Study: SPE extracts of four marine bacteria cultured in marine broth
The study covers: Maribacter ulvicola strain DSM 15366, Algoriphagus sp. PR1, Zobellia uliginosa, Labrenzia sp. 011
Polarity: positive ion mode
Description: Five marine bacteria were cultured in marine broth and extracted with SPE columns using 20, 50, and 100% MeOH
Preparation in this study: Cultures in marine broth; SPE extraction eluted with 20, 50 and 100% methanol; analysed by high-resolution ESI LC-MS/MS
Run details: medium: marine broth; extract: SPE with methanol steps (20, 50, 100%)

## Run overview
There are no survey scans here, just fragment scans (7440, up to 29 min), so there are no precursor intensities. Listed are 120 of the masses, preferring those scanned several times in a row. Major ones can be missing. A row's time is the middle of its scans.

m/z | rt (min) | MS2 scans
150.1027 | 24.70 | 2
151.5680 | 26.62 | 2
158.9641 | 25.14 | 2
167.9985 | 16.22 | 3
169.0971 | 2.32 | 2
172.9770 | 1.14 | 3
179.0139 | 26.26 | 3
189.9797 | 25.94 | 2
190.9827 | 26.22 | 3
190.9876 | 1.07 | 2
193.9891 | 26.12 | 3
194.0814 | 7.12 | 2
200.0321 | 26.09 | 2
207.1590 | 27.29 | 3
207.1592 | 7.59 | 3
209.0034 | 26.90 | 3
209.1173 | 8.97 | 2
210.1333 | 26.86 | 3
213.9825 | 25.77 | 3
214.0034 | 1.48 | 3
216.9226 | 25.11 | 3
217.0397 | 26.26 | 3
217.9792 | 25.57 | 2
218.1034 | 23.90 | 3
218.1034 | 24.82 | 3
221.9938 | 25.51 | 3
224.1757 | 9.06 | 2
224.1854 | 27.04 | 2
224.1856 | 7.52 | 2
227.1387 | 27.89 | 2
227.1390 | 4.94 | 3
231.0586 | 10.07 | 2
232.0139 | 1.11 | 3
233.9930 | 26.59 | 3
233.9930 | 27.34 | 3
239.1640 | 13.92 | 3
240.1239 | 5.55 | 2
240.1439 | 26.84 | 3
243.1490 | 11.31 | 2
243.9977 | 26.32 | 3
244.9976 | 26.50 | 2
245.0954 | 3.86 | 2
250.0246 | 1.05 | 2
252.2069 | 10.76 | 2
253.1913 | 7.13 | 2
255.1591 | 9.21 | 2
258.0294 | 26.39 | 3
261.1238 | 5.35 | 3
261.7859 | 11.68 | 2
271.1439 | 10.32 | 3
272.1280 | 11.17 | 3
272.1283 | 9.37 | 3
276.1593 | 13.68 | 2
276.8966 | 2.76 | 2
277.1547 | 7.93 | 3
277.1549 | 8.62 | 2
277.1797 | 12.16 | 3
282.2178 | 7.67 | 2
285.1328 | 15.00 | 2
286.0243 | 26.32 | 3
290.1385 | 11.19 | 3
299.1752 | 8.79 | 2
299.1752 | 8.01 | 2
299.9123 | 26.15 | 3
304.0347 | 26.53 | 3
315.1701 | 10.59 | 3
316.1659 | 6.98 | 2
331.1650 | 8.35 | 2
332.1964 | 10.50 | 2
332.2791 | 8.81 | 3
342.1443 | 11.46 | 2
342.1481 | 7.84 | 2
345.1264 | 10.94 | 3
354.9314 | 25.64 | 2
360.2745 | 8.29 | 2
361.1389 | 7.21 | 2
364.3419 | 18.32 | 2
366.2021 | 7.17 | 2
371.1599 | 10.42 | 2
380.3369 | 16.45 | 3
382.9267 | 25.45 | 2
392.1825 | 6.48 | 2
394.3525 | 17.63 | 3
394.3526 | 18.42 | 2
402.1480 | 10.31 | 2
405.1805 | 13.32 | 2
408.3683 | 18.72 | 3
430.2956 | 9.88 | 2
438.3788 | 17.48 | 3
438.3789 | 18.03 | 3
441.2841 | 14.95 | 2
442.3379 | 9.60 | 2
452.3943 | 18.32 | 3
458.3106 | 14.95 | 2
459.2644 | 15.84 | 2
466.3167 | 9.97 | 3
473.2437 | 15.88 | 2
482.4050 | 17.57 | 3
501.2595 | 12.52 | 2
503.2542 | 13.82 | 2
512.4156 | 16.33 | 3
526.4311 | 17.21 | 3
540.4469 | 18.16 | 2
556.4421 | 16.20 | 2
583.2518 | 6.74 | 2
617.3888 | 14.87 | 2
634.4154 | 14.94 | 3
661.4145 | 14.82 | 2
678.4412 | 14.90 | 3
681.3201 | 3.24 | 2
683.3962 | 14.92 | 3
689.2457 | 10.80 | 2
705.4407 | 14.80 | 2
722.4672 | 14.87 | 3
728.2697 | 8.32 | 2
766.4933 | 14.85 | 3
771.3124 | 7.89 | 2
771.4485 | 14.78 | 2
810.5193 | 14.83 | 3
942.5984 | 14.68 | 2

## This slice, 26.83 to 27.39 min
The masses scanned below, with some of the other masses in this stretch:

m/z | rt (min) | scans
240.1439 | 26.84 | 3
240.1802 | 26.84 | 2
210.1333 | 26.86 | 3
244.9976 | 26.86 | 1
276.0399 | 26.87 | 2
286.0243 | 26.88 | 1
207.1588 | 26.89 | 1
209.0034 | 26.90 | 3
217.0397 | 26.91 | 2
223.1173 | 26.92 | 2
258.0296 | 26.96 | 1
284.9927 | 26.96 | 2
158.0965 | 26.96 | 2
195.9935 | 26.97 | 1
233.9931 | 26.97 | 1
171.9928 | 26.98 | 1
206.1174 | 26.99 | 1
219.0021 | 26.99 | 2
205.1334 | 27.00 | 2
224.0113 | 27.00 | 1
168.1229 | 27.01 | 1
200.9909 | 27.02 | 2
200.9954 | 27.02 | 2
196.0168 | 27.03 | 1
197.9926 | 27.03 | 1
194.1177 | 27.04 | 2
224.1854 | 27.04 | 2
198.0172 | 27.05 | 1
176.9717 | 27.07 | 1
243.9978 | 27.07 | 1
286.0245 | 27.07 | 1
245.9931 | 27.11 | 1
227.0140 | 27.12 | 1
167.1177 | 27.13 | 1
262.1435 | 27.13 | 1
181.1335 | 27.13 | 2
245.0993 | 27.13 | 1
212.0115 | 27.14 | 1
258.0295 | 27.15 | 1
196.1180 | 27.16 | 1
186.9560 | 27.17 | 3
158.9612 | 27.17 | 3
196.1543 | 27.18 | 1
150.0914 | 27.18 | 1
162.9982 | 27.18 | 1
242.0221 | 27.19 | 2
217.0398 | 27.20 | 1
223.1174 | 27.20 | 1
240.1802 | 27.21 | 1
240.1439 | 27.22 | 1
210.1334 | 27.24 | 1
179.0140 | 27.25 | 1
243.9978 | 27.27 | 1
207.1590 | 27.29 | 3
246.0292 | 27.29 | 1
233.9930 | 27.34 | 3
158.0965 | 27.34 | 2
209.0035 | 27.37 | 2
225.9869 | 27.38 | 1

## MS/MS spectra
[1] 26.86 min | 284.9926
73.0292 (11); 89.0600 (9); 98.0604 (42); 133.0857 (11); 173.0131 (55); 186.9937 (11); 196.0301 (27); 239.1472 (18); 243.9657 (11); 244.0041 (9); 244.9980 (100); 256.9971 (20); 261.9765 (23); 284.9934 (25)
Probably not a sample metabolite as such: iron adduct ion, FeC9H11NO6+. Confidence 0.53.

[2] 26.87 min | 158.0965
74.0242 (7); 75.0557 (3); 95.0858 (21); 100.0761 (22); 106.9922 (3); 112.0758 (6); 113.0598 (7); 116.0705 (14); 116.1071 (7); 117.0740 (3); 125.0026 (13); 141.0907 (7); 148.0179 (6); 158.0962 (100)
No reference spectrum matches. No confident formula.

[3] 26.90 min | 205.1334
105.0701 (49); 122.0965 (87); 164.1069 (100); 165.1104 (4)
The ion is C12H17N2O+. Confidence 1.00.
Peak assignments: 105.0701 = C8H9+; 122.0965 = C8H12N+ (loss of C4H5NO); 164.1069 = C10H14NO+ (loss of C2H3N)

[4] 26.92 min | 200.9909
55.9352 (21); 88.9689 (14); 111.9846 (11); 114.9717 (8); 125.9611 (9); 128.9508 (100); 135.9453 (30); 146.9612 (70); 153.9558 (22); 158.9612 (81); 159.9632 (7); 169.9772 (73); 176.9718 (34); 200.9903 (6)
Likely inorganic or metal-containing ion. Confidence 0.80.

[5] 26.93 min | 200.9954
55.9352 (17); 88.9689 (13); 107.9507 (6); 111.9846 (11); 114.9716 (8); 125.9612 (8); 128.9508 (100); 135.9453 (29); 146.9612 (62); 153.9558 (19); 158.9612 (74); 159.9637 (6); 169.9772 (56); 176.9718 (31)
Likely inorganic or metal-containing ion. Confidence 0.80.

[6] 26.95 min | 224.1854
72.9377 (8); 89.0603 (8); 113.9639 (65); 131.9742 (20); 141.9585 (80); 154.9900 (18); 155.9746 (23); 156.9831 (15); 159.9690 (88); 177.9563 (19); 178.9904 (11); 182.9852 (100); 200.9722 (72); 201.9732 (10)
The ion is C10H26NO4+. Much of the strong signal is not assigned to this ion.

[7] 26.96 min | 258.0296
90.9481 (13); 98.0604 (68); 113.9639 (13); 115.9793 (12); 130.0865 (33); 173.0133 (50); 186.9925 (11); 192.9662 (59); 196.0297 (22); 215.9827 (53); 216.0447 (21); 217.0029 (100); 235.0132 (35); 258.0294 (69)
Probably not a sample metabolite as such: iron adduct ion, FeC8H14N2O4+. Confidence 0.82.

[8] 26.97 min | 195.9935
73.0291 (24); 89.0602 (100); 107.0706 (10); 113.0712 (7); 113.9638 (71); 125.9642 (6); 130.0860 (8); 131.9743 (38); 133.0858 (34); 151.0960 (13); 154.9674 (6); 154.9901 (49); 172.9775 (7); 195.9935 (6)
Likely inorganic or metal-containing ion. Confidence 0.80.

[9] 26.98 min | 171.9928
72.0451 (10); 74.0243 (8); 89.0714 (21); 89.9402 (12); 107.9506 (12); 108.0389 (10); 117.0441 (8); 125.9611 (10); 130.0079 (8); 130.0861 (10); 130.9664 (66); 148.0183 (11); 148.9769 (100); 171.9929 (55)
Likely inorganic or metal-containing ion. Confidence 0.80.

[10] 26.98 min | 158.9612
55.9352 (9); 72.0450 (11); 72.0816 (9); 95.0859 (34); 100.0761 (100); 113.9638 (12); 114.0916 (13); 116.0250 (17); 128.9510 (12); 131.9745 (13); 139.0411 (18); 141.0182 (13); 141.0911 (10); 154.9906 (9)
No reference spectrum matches. No confident formula. Precursor loses CH2O to 128.9510.

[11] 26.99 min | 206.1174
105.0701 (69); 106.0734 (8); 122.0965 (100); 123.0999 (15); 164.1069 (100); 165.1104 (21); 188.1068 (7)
Ion C12H16NO2+, likely [M+H]+ of C12H15NO2; structure open. Confidence 0.99.
Peak assignments: 105.0701 = C8H9+; 122.0965 = C8H12N+ (loss of C4H4O2); 164.1069 = C10H14NO+ (loss of C2H2O); 188.1068 = C12H14NO+ (loss of H2O)

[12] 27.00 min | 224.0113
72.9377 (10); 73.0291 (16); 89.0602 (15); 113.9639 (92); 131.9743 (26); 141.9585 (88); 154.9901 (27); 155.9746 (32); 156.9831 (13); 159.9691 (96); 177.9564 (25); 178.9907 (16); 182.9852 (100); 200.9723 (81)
Likely inorganic or metal-containing ion. Confidence 0.80.

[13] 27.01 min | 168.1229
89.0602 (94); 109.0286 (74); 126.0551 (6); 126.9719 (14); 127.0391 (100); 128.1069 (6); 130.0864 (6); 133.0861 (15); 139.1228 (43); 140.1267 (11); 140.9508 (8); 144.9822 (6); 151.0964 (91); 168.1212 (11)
Ion C6H18NO4+, likely [M+NH4]+ of C6H14O4; structure open.

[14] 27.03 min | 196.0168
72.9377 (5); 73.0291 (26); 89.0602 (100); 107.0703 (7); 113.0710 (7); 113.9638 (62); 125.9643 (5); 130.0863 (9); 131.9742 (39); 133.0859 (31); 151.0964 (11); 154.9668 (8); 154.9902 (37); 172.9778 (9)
Probably not a sample metabolite as such: iron adduct ion, FeC6H10N3O+. Confidence 0.94.

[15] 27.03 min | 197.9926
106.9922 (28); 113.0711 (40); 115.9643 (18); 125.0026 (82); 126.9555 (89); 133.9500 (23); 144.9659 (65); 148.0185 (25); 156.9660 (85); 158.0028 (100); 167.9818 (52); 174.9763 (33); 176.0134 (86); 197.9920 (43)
Likely inorganic or metal-containing ion. Confidence 0.80.

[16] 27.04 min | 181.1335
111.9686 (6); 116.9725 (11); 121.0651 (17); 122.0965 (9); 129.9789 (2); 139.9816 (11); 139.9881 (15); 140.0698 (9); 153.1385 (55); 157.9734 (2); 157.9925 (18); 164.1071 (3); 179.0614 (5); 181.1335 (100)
The ion is C10H17N2O+. Confidence 0.99.
Peak assignments: 121.0651 = C8H9O+ (loss of C2H8N2); 122.0965 = C8H12N+ (loss of C2H5NO); 153.1385 = C9H17N2+ (loss of CO); 164.1071 = C10H14NO+ (loss of NH3); 181.1335 = C10H17N2O+ precursor

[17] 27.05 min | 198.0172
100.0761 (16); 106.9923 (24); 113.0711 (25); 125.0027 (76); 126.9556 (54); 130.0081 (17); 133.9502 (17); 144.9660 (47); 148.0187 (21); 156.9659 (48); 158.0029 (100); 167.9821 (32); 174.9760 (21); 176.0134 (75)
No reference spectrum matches. No confident formula.

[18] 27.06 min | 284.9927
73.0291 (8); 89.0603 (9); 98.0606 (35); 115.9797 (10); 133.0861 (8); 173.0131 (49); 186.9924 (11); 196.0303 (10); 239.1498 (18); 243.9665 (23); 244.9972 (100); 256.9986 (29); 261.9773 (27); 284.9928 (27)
Probably not a sample metabolite as such: iron adduct ion, FeC9H11NO6+. Confidence 0.53.

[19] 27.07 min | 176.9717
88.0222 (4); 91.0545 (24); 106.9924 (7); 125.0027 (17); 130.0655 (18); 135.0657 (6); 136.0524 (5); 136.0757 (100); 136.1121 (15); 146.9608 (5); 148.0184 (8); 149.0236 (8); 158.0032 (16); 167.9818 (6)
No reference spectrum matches. No confident formula.

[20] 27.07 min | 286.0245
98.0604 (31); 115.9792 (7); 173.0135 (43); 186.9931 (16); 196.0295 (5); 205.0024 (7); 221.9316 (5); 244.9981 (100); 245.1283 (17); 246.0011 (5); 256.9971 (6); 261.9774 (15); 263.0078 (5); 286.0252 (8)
Probably not a sample metabolite as such: iron adduct ion, FeC9H14N2O5+. Confidence 0.67.

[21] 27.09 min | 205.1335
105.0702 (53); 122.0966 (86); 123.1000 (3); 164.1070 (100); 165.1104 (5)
The ion is C12H17N2O+. Confidence 1.00.
Peak assignments: 105.0702 = C8H9+; 122.0966 = C8H12N+ (loss of C4H5NO); 164.1070 = C10H14NO+ (loss of C2H3N)

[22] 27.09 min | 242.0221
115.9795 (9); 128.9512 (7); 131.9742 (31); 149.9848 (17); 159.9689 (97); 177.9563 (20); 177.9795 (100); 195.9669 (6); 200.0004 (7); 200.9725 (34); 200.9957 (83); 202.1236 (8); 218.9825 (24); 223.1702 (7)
Likely inorganic or metal-containing ion. Confidence 0.80.

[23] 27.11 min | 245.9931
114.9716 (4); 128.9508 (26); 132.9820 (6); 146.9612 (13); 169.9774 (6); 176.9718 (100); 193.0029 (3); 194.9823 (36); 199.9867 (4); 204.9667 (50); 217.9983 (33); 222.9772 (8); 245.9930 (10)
Likely inorganic or metal-containing ion. Confidence 0.80.

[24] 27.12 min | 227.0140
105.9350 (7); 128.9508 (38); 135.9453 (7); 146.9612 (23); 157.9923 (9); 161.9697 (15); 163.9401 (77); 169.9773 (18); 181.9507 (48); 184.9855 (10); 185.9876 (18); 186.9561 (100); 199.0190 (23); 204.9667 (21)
Likely inorganic or metal-containing ion. Confidence 0.80.

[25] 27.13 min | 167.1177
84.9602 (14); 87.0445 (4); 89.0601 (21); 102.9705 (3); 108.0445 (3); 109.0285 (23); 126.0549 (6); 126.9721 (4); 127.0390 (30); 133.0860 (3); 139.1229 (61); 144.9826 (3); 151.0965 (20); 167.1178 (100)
Ion formula probably C9H15N2O+. This ion alone may not settle the call.

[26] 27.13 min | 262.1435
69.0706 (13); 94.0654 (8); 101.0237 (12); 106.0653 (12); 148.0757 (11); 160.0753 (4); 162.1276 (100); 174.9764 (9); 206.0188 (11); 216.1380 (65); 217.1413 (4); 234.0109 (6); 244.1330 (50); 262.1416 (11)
Ion C15H20NO3+, likely [M+H]+ of C15H19NO3; structure open. Confidence 0.97. Class: Benzene and substituted derivatives.
Peak assignments: 69.0706 = C5H9+; 94.0654 = C6H8N+; 101.0237 = C4H5O3+; 106.0653 = C7H8N+; 148.0757 = C9H10NO+; 162.1276 = C11H16N+; 216.1380 = C14H18NO+ (loss of CH2O2); 244.1330 = C15H18NO2+ (loss of H2O); 262.1416 = C15H20NO3+ precursor

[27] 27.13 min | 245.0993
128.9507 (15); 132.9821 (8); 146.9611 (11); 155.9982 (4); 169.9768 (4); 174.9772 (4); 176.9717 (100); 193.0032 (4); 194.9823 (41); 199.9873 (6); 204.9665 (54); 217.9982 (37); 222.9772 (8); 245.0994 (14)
Ion formula probably C9H18NaO6+. This ion alone may not settle the call. Much of the strong signal is not assigned to this ion.

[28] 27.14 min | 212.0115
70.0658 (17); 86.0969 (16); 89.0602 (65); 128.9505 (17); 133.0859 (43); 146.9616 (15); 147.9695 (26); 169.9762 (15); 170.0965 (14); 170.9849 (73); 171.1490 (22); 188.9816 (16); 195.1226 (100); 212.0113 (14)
Likely metal adduct ion. Confidence 0.66.

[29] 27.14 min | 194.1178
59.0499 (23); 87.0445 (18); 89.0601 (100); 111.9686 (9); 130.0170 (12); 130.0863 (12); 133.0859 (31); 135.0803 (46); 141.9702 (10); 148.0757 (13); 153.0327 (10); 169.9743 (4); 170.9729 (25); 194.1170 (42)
The ion is C11H16NO2+. Confidence 0.96.
Peak assignments: 59.0499 = C3H7O+; 87.0445 = C4H7O2+; 130.0863 = C6H12NO2+ (loss of C5H4); 135.0803 = C9H11O+ (loss of C2H5NO); 148.0757 = C9H10NO+ (loss of C2H6O); 194.1170 = C11H16NO2+ precursor

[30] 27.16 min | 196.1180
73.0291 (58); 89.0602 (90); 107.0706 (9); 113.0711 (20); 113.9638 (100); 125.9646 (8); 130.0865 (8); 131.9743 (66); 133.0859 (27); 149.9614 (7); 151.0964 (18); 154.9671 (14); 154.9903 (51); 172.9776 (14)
The ion is C7H18NO5+. Much of the strong signal is not assigned to this ion.

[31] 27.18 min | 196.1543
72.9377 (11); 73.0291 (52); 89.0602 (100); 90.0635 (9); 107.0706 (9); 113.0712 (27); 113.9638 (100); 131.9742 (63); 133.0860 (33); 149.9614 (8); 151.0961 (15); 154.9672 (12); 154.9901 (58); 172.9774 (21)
Ion formula probably C8H22NO4+. This spectrum alone may not be enough to confirm it. Much of the strong signal is not assigned to this ion.

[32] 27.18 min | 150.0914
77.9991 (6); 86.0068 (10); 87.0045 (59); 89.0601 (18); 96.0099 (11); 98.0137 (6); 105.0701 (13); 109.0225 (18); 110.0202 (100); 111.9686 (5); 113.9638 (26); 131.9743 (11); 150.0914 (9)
The ion is C9H12NO+. Much of the strong signal is not assigned to this ion.

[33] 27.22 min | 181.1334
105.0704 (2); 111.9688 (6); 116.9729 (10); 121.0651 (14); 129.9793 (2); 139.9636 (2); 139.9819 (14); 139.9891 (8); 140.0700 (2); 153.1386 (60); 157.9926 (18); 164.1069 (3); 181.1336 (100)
The ion is C10H17N2O+. Confidence 0.99.
Peak assignments: 121.0651 = C8H9O+ (loss of C2H8N2); 153.1386 = C9H17N2+ (loss of CO); 164.1069 = C10H14NO+ (loss of NH3); 181.1336 = C10H17N2O+ precursor

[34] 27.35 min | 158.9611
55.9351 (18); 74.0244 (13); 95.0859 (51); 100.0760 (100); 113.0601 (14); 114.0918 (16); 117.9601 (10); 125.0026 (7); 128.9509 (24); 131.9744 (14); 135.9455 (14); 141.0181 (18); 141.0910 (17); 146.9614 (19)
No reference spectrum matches. No confident formula. Precursor loses CH2O to 128.9509.

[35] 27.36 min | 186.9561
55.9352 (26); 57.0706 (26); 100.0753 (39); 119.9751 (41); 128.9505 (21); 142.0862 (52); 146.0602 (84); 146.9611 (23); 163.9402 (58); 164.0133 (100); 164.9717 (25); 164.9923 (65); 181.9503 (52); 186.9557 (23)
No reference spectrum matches. No confident formula.

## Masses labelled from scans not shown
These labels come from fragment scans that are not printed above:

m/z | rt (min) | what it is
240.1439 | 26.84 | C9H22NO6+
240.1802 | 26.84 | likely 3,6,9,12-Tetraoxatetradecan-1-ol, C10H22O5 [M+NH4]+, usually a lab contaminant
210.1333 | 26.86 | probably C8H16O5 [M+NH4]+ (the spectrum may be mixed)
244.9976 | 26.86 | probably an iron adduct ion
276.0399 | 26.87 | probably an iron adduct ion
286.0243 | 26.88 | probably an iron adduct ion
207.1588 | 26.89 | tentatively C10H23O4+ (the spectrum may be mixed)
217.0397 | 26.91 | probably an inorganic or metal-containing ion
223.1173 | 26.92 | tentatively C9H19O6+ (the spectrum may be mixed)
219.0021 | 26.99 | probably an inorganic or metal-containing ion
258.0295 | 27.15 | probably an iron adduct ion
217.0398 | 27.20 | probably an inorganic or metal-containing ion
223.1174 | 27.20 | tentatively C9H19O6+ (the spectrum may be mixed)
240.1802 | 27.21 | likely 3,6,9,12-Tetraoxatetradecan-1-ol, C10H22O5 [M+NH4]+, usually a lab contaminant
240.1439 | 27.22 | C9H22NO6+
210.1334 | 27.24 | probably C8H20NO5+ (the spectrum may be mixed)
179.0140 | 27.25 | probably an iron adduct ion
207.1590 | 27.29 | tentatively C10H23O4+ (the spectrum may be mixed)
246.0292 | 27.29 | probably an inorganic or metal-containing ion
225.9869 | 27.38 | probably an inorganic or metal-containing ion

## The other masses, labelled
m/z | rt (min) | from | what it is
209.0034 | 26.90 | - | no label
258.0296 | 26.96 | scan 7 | probably an iron adduct ion
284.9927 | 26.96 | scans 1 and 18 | probably an iron adduct ion
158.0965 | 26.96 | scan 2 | no label
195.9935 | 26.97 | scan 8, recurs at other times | probably an inorganic or metal-containing ion (perhaps background, or a peak's tail)
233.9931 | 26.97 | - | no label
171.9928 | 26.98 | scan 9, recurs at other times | probably an inorganic or metal-containing ion (perhaps background, or a peak's tail)
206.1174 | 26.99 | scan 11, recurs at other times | probably C12H15NO2 [M+H]+ (perhaps background, or a peak's tail)
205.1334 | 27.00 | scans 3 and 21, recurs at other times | C12H17N2O+ (perhaps background, or a peak's tail)
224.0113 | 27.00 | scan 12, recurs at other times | probably an inorganic or metal-containing ion (perhaps background, or a peak's tail)
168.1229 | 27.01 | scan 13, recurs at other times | probably C6H14O4 [M+NH4]+ (perhaps background, or a peak's tail)
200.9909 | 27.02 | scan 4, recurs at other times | probably an inorganic or metal-containing ion (perhaps background, or a peak's tail)
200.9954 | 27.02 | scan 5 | probably an inorganic or metal-containing ion
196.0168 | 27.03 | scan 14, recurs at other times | probably an iron adduct ion (perhaps background, or a peak's tail)
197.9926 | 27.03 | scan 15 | probably an inorganic or metal-containing ion
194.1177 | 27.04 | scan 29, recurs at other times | C11H16NO2+ (perhaps background, or a peak's tail)
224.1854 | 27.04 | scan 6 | probably C10H26NO4+ (the spectrum may be mixed)
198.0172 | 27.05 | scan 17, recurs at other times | no label (perhaps background, or a peak's tail)
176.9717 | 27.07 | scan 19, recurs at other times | no label (perhaps background, or a peak's tail)
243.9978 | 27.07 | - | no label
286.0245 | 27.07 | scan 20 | probably an iron adduct ion
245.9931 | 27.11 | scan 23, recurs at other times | probably an inorganic or metal-containing ion (perhaps background, or a peak's tail)
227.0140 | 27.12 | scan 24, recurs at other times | probably an inorganic or metal-containing ion (perhaps background, or a peak's tail)
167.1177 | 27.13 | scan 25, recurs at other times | tentatively C9H15N2O+ (perhaps background, or a peak's tail)
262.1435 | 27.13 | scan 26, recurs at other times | probably C15H19NO3 [M+H]+ (perhaps background, or a peak's tail)
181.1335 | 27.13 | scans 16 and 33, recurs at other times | C10H17N2O+ (perhaps background, or a peak's tail)
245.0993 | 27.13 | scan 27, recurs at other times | tentatively C9H18NaO6+ (the spectrum may be mixed) (perhaps background, or a peak's tail)
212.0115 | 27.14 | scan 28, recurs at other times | probably a metal adduct ion (perhaps background, or a peak's tail)
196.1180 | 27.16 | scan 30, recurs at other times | probably C7H18NO5+ (the spectrum may be mixed) (perhaps background, or a peak's tail)
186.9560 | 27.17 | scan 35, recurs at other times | no label (perhaps background, or a peak's tail)
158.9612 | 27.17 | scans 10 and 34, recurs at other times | no label (perhaps background, or a peak's tail)
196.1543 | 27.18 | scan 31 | tentatively C8H22NO4+ (the spectrum may be mixed)
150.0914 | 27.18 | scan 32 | probably C9H12NO+ (the spectrum may be mixed)
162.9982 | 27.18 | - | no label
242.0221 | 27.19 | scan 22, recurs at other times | probably an inorganic or metal-containing ion (perhaps background, or a peak's tail)
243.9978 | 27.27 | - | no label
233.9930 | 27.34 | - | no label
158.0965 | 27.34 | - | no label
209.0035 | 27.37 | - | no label